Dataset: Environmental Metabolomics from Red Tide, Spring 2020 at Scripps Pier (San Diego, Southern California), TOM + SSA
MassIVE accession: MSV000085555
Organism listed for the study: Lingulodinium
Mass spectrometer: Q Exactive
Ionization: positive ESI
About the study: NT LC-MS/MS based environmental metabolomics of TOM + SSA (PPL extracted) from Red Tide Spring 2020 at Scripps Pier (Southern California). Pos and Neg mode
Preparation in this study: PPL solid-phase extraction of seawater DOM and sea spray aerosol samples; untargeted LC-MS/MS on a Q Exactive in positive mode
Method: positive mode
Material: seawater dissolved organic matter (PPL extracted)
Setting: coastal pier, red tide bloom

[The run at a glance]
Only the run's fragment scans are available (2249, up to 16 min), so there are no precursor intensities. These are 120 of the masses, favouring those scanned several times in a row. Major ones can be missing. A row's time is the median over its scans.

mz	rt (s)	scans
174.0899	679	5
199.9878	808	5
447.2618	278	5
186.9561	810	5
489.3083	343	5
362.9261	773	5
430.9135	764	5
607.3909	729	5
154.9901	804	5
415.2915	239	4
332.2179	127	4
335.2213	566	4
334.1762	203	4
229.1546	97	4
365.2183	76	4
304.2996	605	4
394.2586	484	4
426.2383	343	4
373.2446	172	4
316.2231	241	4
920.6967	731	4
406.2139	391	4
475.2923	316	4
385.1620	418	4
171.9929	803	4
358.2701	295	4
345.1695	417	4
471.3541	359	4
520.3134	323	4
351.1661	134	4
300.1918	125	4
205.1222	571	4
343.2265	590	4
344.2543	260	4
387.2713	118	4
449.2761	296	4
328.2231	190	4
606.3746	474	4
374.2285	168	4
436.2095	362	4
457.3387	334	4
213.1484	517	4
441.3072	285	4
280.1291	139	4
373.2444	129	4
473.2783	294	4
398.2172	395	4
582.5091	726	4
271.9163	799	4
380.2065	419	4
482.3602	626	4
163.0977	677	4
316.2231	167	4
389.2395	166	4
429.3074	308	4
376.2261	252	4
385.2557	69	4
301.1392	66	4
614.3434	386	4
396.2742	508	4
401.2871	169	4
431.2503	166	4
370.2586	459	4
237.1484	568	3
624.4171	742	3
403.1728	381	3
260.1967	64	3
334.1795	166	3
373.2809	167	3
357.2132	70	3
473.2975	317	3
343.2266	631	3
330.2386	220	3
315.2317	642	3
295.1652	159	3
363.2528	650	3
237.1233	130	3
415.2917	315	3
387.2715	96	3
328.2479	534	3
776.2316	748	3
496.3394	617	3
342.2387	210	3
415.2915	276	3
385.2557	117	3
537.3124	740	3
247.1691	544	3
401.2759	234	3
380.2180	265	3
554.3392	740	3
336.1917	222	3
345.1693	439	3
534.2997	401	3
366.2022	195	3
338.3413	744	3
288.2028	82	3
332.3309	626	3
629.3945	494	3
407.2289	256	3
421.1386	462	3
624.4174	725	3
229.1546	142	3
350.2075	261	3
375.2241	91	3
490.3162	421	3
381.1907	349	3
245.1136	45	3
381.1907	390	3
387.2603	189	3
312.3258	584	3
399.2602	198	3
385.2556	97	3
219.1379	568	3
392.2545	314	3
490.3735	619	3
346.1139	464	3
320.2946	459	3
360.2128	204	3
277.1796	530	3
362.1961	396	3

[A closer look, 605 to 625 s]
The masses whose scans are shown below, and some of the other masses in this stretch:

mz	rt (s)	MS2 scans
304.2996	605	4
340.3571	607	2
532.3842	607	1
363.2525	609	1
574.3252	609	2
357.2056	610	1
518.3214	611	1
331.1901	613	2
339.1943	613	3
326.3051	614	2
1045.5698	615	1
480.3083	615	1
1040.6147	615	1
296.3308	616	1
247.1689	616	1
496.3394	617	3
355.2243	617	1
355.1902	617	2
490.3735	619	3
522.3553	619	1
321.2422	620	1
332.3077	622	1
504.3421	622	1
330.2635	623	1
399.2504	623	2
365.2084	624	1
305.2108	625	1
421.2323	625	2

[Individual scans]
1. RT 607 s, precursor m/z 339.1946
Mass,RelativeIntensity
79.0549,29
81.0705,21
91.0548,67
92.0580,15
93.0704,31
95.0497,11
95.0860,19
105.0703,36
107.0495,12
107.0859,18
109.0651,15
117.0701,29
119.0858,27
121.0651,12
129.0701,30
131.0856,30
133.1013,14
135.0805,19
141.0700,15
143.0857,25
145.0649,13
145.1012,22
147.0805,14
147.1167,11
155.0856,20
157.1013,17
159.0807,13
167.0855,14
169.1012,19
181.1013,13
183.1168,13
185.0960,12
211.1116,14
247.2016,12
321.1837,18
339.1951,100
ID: Ion formula C22H27O3+; adduct and structure open. Confidence 1.00.
Peak formulas, by exact mass:
  79.0549 = C6H7+
  81.0705 = C6H9+
  91.0548 = C7H7+
  93.0704 = C7H9+
  95.0497 = C6H7O+
  95.0860 = C7H11+
  105.0703 = C8H9+
  107.0495 = C7H7O+
  107.0859 = C8H11+
  109.0651 = C7H9O+
  117.0701 = C9H9+
  119.0858 = C9H11+
  121.0651 = C8H9O+
  129.0701 = C10H9+
  131.0856 = C10H11+
  133.1013 = C10H13+
  135.0805 = C9H11O+
  141.0700 = C11H9+
  143.0857 = C11H11+
  145.0649 = C10H9O+
  145.1012 = C11H13+
  147.0805 = C10H11O+
  147.1167 = C11H15+
  155.0856 = C12H11+
  157.1013 = C12H13+
  159.0807 = C11H11O+
  167.0855 = C13H11+
  169.1012 = C13H13+
  181.1013 = C14H13+
  183.1168 = C14H15+
  185.0960 = C13H13O+
  211.1116 = C15H15O+
  339.1951 = C22H27O3+ (precursor)

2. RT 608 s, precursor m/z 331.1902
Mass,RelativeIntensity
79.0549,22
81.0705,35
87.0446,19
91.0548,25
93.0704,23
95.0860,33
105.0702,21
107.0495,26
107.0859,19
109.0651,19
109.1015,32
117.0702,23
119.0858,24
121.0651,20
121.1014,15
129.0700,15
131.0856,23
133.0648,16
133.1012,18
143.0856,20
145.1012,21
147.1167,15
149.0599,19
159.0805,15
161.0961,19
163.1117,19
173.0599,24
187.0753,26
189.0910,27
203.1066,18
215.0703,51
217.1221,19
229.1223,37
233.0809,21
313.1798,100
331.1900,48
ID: Ion formula C20H27O4+; adduct and structure open. Confidence 0.99.
Peak formulas, by exact mass:
  79.0549 = C6H7+
  81.0705 = C6H9+
  87.0446 = C4H7O2+
  91.0548 = C7H7+
  93.0704 = C7H9+
  95.0860 = C7H11+
  105.0702 = C8H9+
  107.0495 = C7H7O+
  107.0859 = C8H11+
  109.0651 = C7H9O+
  109.1015 = C8H13+
  117.0702 = C9H9+
  119.0858 = C9H11+
  121.0651 = C8H9O+
  121.1014 = C9H13+
  129.0700 = C10H9+
  131.0856 = C10H11+
  133.0648 = C9H9O+
  133.1012 = C10H13+
  143.0856 = C11H11+
  145.1012 = C11H13+
  147.1167 = C11H15+
  149.0599 = C9H9O2+
  159.0805 = C11H11O+
  161.0961 = C11H13O+
  163.1117 = C11H15O+
  173.0599 = C11H9O2+
  187.0753 = C12H11O2+
  189.0910 = C12H13O2+
  203.1066 = C13H15O2+
  215.0703 = C13H11O3+
  217.1221 = C14H17O2+
  229.1223 = C15H17O2+
  233.0809 = C13H13O4+ (loss of C7H14)
  313.1798 = C20H25O3+ (loss of H2O)
  331.1900 = C20H27O4+ (precursor)

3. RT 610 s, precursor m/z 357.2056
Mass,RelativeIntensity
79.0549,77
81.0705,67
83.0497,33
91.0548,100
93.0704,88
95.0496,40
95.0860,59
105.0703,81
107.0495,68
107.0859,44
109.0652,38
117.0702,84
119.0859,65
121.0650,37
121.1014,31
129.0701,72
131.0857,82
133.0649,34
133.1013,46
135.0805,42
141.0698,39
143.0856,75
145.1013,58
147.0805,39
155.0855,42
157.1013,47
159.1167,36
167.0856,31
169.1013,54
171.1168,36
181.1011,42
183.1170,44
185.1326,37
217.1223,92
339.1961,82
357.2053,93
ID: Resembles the [M+H]+ spectrum of Gestoden (C#CC1(O)C=CC2C3CC=C4CC(=O)CCC4C3CCC21CC, m/z 311.2006); the precursor differs by +CH2O2. Likely C22H28O4, observed as [M+H]+. The scaffold is a hypothesis.
Peak formulas, by exact mass:
  79.0549 = C6H7+
  81.0705 = C6H9+
  83.0497 = C5H7O+
  91.0548 = C7H7+
  93.0704 = C7H9+
  95.0860 = C7H11+
  105.0703 = C8H9+
  107.0495 = C7H7O+
  107.0859 = C8H11+
  109.0652 = C7H9O+
  117.0702 = C9H9+
  119.0859 = C9H11+
  121.0650 = C8H9O+
  121.1014 = C9H13+
  129.0701 = C10H9+
  131.0857 = C10H11+
  133.0649 = C9H9O+
  133.1013 = C10H13+
  135.0805 = C9H11O+
  141.0698 = C11H9+
  143.0856 = C11H11+
  145.1013 = C11H13+
  147.0805 = C10H11O+
  155.0855 = C12H11+
  157.1013 = C12H13+
  159.1167 = C12H15+
  167.0856 = C13H11+
  169.1013 = C13H13+
  171.1168 = C13H15+
  181.1011 = C14H13+
  183.1170 = C14H15+
  185.1326 = C14H17+
  217.1223 = C14H17O2+
  339.1961 = C22H27O3+ (loss of H2O)
  357.2053 = C22H29O4+ (precursor)

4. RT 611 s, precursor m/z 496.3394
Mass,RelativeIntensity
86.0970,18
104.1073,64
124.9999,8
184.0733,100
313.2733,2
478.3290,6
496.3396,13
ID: Lipid: LPC 16:0 (C24H50NO7P, [M+H]+).
Peak formulas, by exact mass:
  86.0970 = C5H12N+
  104.1073 = C5H14NO+
  124.9999 = C2H6O4P+
  184.0733 = C5H15NO4P+
  478.3290 = C24H49NO6P+ (loss of H2O)
  496.3396 = C24H51NO7P+ (precursor)

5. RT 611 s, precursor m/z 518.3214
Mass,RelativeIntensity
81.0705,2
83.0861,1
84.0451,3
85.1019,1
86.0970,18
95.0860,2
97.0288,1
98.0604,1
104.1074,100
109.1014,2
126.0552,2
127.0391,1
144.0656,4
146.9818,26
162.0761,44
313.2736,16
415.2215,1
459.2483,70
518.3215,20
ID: LPC 16:0, C24H50NO7P, [M+Na]+ (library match). Branching and the place of the chain on the backbone are not determined. Compound class: lysophosphatidylcholine.
Peak formulas, by exact mass:
  81.0705 = C6H9+
  83.0861 = C6H11+
  85.1019 = C6H13+
  86.0970 = C5H12N+
  95.0860 = C7H11+
  104.1074 = C5H14NO+
  109.1014 = C8H13+
  146.9818 = C2H5NaO4P+
  313.2736 = C19H37O3+
  459.2483 = C21H41NaO7P+ (loss of C3H9N)
  518.3215 = C24H50NNaO7P+ (precursor)

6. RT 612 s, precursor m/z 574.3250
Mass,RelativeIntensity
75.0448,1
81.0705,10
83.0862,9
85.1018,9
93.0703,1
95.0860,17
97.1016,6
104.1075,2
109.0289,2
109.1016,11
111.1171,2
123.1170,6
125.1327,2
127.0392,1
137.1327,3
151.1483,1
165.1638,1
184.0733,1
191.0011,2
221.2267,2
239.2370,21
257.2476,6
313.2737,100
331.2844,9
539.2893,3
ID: A weak lead: SQMG 16:0, C25H48O11S, [M+NH4]+. Confidence 0.59.
Peak formulas, by exact mass:
  81.0705 = C6H9+
  83.0862 = C6H11+
  85.1018 = C6H13+
  95.0860 = C7H11+
  97.1016 = C7H13+
  109.1016 = C8H13+
  123.1170 = C9H15+
  239.2370 = C16H31O+
  257.2476 = C16H33O2+
  313.2737 = C19H37O3+
  331.2844 = C19H39O4+

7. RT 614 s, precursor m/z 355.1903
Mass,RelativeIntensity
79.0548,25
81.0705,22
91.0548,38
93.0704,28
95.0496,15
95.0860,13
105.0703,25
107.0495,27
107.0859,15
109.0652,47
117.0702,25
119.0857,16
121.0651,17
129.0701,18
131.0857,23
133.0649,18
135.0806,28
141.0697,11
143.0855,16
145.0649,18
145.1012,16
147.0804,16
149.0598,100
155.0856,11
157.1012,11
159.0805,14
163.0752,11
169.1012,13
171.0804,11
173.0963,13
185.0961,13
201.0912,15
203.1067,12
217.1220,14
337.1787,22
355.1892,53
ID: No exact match. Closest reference: Gestoden, C#CC1(O)C=CC2C3CC=C4CC(=O)CCC4C3CCC21CC ([M+H]+ 311.2006), shifted by +43.9898 (+CO2). Formula C22H26O4, [M+H]+. Treat the relationship as a lead only.
Peak formulas, by exact mass:
  79.0548 = C6H7+
  81.0705 = C6H9+
  91.0548 = C7H7+
  93.0704 = C7H9+
  95.0860 = C7H11+
  105.0703 = C8H9+
  107.0495 = C7H7O+
  107.0859 = C8H11+
  109.0652 = C7H9O+
  117.0702 = C9H9+
  119.0857 = C9H11+
  121.0651 = C8H9O+
  129.0701 = C10H9+
  131.0857 = C10H11+
  133.0649 = C9H9O+
  135.0806 = C9H11O+
  141.0697 = C11H9+
  143.0855 = C11H11+
  145.1012 = C11H13+
  147.0804 = C10H11O+
  149.0598 = C9H9O2+
  155.0856 = C12H11+
  157.1012 = C12H13+
  159.0805 = C11H11O+
  163.0752 = C10H11O2+
  169.1012 = C13H13+
  201.0912 = C13H13O2+
  203.1067 = C13H15O2+
  217.1220 = C14H17O2+
  355.1892 = C22H27O4+ (precursor)

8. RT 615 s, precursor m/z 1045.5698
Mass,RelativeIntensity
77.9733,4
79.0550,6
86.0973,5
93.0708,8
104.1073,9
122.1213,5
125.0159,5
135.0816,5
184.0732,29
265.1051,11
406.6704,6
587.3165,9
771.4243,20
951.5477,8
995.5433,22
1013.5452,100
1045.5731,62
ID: Likely formula C54H86O18 ([M+Na]+, ion C54H86NaO18+). This ion alone may not settle the call. Confidence 0.88.
Peak formulas, by exact mass:
  79.0550 = C6H7+
  93.0708 = C7H9+
  135.0816 = C9H11O+
  265.1051 = C12H18NaO5+
  1013.5452 = C53H82NaO17+ (loss of CH4O)
  1045.5731 = C54H86NaO18+ (precursor)

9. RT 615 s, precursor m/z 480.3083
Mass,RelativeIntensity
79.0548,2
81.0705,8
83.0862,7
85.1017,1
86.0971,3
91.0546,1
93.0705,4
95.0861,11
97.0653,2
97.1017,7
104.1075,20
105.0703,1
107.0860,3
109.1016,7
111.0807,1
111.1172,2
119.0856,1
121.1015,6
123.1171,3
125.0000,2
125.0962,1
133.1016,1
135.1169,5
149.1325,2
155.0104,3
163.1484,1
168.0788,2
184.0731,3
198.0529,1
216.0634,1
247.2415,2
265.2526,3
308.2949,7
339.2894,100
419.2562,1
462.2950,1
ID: Level 3: LPE 18:1 | C23H46NO7P | [M+H]+.
Peak formulas, by exact mass:
  81.0705 = C6H9+
  83.0862 = C6H11+
  95.0861 = C7H11+
  97.1017 = C7H13+
  109.1016 = C8H13+
  121.1015 = C9H13+
  135.1169 = C10H15+
  308.2949 = C20H38NO+
  339.2894 = C21H39O3+

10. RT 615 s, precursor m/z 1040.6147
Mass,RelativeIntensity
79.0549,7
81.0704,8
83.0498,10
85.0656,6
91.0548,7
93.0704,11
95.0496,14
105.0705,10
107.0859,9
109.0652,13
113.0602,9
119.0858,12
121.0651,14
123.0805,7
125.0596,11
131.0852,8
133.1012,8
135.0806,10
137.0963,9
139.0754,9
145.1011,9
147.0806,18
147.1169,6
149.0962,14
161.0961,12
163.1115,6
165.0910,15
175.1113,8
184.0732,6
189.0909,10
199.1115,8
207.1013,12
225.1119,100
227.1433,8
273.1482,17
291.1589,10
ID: Appears at about the same time as scan 8, and the two masses fit one molecule, C54H86O18, as [M+Na]+ there and [M+NH4]+ here. That would make the ion C54H90NO18+.
Peak formulas, by exact mass:
  79.0549 = C6H7+
  81.0704 = C6H9+
  83.0498 = C5H7O+
  85.0656 = C5H9O+
  91.0548 = C7H7+
  93.0704 = C7H9+
  95.0496 = C6H7O+
  105.0705 = C8H9+
  107.0859 = C8H11+
  109.0652 = C7H9O+
  113.0602 = C6H9O2+
  119.0858 = C9H11+
  121.0651 = C8H9O+
  123.0805 = C8H11O+
  125.0596 = C7H9O2+
  131.0852 = C10H11+
  133.1012 = C10H13+
  135.0806 = C9H11O+
  137.0963 = C9H13O+
  139.0754 = C8H11O2+
  145.1011 = C11H13+
  147.0806 = C10H11O+
  147.1169 = C11H15+
  149.0962 = C10H13O+
  161.0961 = C11H13O+
  163.1115 = C11H15O+
  165.0910 = C10H13O2+
  175.1113 = C12H15O+
  189.0909 = C12H13O2+
  199.1115 = C14H15O+
  207.1013 = C12H15O3+
  225.1119 = C12H17O4+
  227.1433 = C16H19O+
  273.1482 = C17H21O3+
  291.1589 = C17H23O4+

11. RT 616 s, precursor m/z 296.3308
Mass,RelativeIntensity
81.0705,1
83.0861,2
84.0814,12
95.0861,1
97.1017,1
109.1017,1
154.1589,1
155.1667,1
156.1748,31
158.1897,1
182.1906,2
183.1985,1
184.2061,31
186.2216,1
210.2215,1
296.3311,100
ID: Ion formula C20H42N+; adduct and structure open. Confidence 1.00.
Peak formulas, by exact mass:
  83.0861 = C6H11+
  84.0814 = C5H10N+
  154.1589 = C10H20N+
  156.1748 = C10H22N+
  182.1906 = C12H24N+
  184.2061 = C12H26N+
  296.3311 = C20H42N+ (precursor)

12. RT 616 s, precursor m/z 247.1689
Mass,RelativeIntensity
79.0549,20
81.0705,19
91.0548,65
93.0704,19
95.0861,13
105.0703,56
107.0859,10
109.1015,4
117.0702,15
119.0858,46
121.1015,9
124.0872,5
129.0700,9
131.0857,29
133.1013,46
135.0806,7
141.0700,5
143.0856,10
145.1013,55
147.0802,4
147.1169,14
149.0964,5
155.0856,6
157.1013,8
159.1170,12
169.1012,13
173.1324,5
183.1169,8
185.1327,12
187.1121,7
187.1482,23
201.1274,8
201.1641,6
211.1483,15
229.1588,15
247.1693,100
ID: Ion formula C16H23O2+; adduct and structure open. Confidence 1.00.
Peak formulas, by exact mass:
  79.0549 = C6H7+
  81.0705 = C6H9+
  91.0548 = C7H7+
  93.0704 = C7H9+
  95.0861 = C7H11+
  105.0703 = C8H9+
  107.0859 = C8H11+
  109.1015 = C8H13+
  117.0702 = C9H9+
  119.0858 = C9H11+
  121.1015 = C9H13+
  129.0700 = C10H9+
  131.0857 = C10H11+
  133.1013 = C10H13+
  135.0806 = C9H11O+
  143.0856 = C11H11+
  145.1013 = C11H13+
  147.0802 = C10H11O+
  147.1169 = C11H15+
  149.0964 = C10H13O+ (loss of C6H10O)
  157.1013 = C12H13+ (loss of C4H10O2)
  159.1170 = C12H15+ (loss of C4H8O2)
  169.1012 = C13H13+
  173.1324 = C13H17+ (loss of C3H6O2)
  183.1169 = C14H15+
  185.1327 = C14H17+ (loss of C2H6O2)
  187.1121 = C13H15O+ (loss of C3H8O)
  187.1482 = C14H19+ (loss of C2H4O2)
  201.1274 = C14H17O+ (loss of C2H6O)
  201.1641 = C15H21+ (loss of CH2O2)
  211.1483 = C16H19+ (loss of 2 H2O)
  229.1588 = C16H21O+ (loss of H2O)
  247.1693 = C16H23O2+ (precursor)

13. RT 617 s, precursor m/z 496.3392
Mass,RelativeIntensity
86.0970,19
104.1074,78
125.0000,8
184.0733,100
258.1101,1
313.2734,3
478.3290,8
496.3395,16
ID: lysophosphatidylcholine; LPC 16:0; C24H50NO7P; [M+H]+. The spectrum gives chain length, not branching or attachment site.
Peak formulas, by exact mass:
  86.0970 = C5H12N+
  104.1074 = C5H14NO+
  125.0000 = C2H6O4P+
  184.0733 = C5H15NO4P+
  478.3290 = C24H49NO6P+ (loss of H2O)
  496.3395 = C24H51NO7P+ (precursor)

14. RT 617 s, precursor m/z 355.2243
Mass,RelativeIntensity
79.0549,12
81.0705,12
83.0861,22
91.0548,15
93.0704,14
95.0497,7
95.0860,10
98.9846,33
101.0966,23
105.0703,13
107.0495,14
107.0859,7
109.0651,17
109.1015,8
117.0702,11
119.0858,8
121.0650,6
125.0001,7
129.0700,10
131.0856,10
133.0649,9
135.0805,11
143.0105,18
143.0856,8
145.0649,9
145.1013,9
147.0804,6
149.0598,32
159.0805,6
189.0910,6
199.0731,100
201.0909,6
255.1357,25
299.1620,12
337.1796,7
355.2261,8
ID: Likely formula C16H35O6P ([M+H]+, ion C16H36O6P+). Confidence 0.87.
Peak formulas, by exact mass:
  79.0549 = C6H7+
  81.0705 = C6H9+
  83.0861 = C6H11+
  91.0548 = C7H7+
  93.0704 = C7H9+
  95.0497 = C6H7O+
  95.0860 = C7H11+
  98.9846 = H4O4P+
  101.0966 = C6H13O+
  105.0703 = C8H9+
  107.0495 = C7H7O+
  107.0859 = C8H11+
  109.0651 = C7H9O+
  109.1015 = C8H13+
  117.0702 = C9H9+
  119.0858 = C9H11+
  121.0650 = C8H9O+
  125.0001 = C2H6O4P+
  129.0700 = C10H9+
  131.0856 = C10H11+
  133.0649 = C9H9O+
  135.0805 = C9H11O+
  143.0105 = C2H8O5P+
  143.0856 = C11H11+
  145.0649 = C10H9O+
  145.1013 = C11H13+
  147.0804 = C10H11O+
  149.0598 = C9H9O2+
  159.0805 = C11H11O+
  199.0731 = C6H16O5P+
  255.1357 = C10H24O5P+
  299.1620 = C12H28O6P+ (loss of C4H8)
  355.2261 = C16H36O6P+ (precursor)
Possible structures for C16H35O6P [M+H]+ (probability):
  CCCCOCCOP(=O)(OCCCC)OCCOCCCC (in silico): 0.21
  something else: 0.79

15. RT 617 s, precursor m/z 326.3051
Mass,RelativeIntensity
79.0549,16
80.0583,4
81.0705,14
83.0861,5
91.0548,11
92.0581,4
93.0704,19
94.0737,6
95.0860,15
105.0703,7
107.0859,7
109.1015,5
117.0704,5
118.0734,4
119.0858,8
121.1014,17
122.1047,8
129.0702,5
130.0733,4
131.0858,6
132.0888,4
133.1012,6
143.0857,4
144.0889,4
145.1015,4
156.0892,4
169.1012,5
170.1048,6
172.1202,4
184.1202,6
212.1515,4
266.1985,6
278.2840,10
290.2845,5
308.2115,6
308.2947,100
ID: A weak lead: SPB 20:2;O2, C20H39NO2, [M+H]+. Confidence 0.72.
Peak formulas, by exact mass:
  79.0549 = C6H7+
  81.0705 = C6H9+
  83.0861 = C6H11+
  91.0548 = C7H7+
  93.0704 = C7H9+
  95.0860 = C7H11+
  105.0703 = C8H9+
  107.0859 = C8H11+
  109.1015 = C8H13+
  117.0704 = C9H9+
  119.0858 = C9H11+
  121.1014 = C9H13+
  131.0858 = C10H11+
  133.1012 = C10H13+
  278.2840 = C19H36N+ (loss of CH4O2)
  290.2845 = C20H36N+ (loss of 2 H2O)
  308.2947 = C20H38NO+ (loss of H2O)

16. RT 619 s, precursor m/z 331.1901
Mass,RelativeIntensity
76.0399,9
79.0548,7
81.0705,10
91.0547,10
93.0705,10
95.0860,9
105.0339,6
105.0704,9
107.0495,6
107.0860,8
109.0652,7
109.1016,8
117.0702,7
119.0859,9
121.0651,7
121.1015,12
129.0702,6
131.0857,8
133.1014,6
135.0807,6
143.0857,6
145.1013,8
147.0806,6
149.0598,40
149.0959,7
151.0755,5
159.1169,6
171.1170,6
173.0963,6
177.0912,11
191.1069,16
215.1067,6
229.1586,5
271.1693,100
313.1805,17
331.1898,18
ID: Ion formula C20H27O4+; adduct and structure open. Confidence 1.00.
Peak formulas, by exact mass:
  79.0548 = C6H7+
  81.0705 = C6H9+
  91.0547 = C7H7+
  93.0705 = C7H9+
  95.0860 = C7H11+
  105.0339 = C7H5O+
  105.0704 = C8H9+
  107.0495 = C7H7O+
  107.0860 = C8H11+
  109.0652 = C7H9O+
  109.1016 = C8H13+
  117.0702 = C9H9+
  119.0859 = C9H11+
  121.0651 = C8H9O+
  121.1015 = C9H13+
  129.0702 = C10H9+
  131.0857 = C10H11+
  133.1014 = C10H13+
  135.0807 = C9H11O+
  143.0857 = C11H11+
  145.1013 = C11H13+
  147.0806 = C10H11O+
  149.0598 = C9H9O2+
  149.0959 = C10H13O+
  151.0755 = C9H11O2+
  159.1169 = C12H15+
  171.1170 = C13H15+
  173.0963 = C12H13O+
  177.0912 = C11H13O2+
  191.1069 = C12H15O2+
  215.1067 = C14H15O2+
  229.1586 = C16H21O+
  271.1693 = C18H23O2+ (loss of C2H4O2)
  313.1805 = C20H25O3+ (loss of H2O)
  331.1898 = C20H27O4+ (precursor)

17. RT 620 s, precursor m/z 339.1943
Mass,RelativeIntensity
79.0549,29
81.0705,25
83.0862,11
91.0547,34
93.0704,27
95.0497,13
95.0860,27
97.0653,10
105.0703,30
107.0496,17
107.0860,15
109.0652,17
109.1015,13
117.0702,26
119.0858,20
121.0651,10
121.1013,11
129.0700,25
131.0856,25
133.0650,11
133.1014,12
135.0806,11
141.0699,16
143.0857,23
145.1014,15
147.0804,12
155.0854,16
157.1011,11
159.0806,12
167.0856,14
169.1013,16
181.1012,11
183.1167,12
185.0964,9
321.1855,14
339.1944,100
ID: Ion formula C22H27O3+; adduct and structure open. Confidence 1.00.
Peak formulas, by exact mass:
  79.0549 = C6H7+
  81.0705 = C6H9+
  83.0862 = C6H11+
  91.0547 = C7H7+
  93.0704 = C7H9+
  95.0497 = C6H7O+
  95.0860 = C7H11+
  97.0653 = C6H9O+
  105.0703 = C8H9+
  107.0496 = C7H7O+
  107.0860 = C8H11+
  109.0652 = C7H9O+
  109.1015 = C8H13+
  117.0702 = C9H9+
  119.0858 = C9H11+
  121.0651 = C8H9O+
  121.1013 = C9H13+
  129.0700 = C10H9+
  131.0856 = C10H11+
  133.0650 = C9H9O+
  133.1014 = C10H13+
  135.0806 = C9H11O+
  141.0699 = C11H9+
  143.0857 = C11H11+
  145.1014 = C11H13+
  147.0804 = C10H11O+
  155.0854 = C12H11+
  157.1011 = C12H13+
  159.0806 = C11H11O+
  167.0856 = C13H11+
  169.1013 = C13H13+
  181.1012 = C14H13+
  183.1167 = C14H15+
  185.0964 = C13H13O+
  321.1855 = C22H25O2+ (loss of H2O)
  339.1944 = C22H27O3+ (precursor)

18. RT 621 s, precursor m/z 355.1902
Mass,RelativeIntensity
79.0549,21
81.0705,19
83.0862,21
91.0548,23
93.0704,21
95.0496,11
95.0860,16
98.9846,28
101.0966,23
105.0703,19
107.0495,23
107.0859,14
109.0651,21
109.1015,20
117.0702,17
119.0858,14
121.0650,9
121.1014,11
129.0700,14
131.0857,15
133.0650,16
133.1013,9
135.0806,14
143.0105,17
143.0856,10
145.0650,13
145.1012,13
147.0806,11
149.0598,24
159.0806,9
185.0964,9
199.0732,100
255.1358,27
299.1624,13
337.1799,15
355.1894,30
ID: Best ion formula, uncertain: C22H27O4+. Confidence 0.59.
Peak formulas, by exact mass:
  79.0549 = C6H7+
  81.0705 = C6H9+
  83.0862 = C6H11+
  91.0548 = C7H7+
  93.0704 = C7H9+
  95.0496 = C6H7O+
  95.0860 = C7H11+
  101.0966 = C6H13O+
  105.0703 = C8H9+
  107.0495 = C7H7O+
  107.0859 = C8H11+
  109.0651 = C7H9O+
  109.1015 = C8H13+
  117.0702 = C9H9+
  119.0858 = C9H11+
  121.0650 = C8H9O+
  121.1014 = C9H13+
  129.0700 = C10H9+
  131.0857 = C10H11+
  133.0650 = C9H9O+
  133.1013 = C10H13+
  135.0806 = C9H11O+
  143.0856 = C11H11+
  145.0650 = C10H9O+
  145.1012 = C11H13+
  147.0806 = C10H11O+
  149.0598 = C9H9O2+
  159.0806 = C11H11O+
  185.0964 = C13H13O+
  337.1799 = C22H25O3+ (loss of H2O)
  355.1894 = C22H27O4+ (precursor)

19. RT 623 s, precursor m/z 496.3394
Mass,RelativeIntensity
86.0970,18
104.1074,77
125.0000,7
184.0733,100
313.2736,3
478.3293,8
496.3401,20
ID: Level 3: LPC 16:0 | C24H50NO7P | [M+H]+. Branching and the place of the chain on the backbone are not determined.
Peak formulas, by exact mass:
  86.0970 = C5H12N+
  104.1074 = C5H14NO+
  125.0000 = C2H6O4P+
  184.0733 = C5H15NO4P+
  478.3293 = C24H49NO6P+ (loss of H2O)
  496.3401 = C24H51NO7P+ (precursor)

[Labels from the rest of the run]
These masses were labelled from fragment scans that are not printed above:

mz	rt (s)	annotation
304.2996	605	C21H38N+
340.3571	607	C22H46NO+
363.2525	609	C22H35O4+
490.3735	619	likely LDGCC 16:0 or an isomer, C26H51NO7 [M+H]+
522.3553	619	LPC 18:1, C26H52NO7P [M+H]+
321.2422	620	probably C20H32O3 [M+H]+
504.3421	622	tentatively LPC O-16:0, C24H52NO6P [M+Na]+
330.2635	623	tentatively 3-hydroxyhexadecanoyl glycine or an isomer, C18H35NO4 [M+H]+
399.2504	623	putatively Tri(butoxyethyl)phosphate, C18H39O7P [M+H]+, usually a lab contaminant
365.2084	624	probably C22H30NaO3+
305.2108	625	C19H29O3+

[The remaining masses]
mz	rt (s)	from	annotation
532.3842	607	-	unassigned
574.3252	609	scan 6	tentatively SQMG 16:0, C25H48O11S [M+NH4]+
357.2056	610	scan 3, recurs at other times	probably C22H28O4 [M+H]+ (perhaps background, or a peak's tail)
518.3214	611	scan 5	putatively LPC 16:0, C24H50NO7P [M+Na]+
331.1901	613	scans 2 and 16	C20H27O4+
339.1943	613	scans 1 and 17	C22H27O3+
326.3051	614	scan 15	tentatively SPB 20:2;O2, C20H39NO2 [M+H]+
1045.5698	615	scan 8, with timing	probably [M+Na]+ of the molecule that gives 1040.6147 (C54H86O18)
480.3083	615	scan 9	LPE 18:1, C23H46NO7P [M+H]+
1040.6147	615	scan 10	probably C54H86O18 [M+NH4]+
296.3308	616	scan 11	C20H42N+
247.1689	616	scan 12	C16H23O2+
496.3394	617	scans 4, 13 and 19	LPC 16:0, C24H50NO7P [M+H]+
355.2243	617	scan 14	probably C16H35O6P [M+H]+
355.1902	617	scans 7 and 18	probably C22H26O4 [M+H]+
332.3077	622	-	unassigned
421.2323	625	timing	probably [M+Na]+ of the molecule that gives 399.2504 (putatively Tri(butoxyethyl)phosphate), usually a lab contaminant

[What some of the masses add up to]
- At 615 s, 2 masses probably come from one molecule, C54H86O18: 1040.6147 [M+NH4]+ and 1045.5698 [M+Na]+.
- At 623 s, 2 masses probably come from one molecule, putatively Tri(butoxyethyl)phosphate (C18H39O7P), usually a lab contaminant: 399.2504 [M+H]+ and 421.2323 [M+Na]+.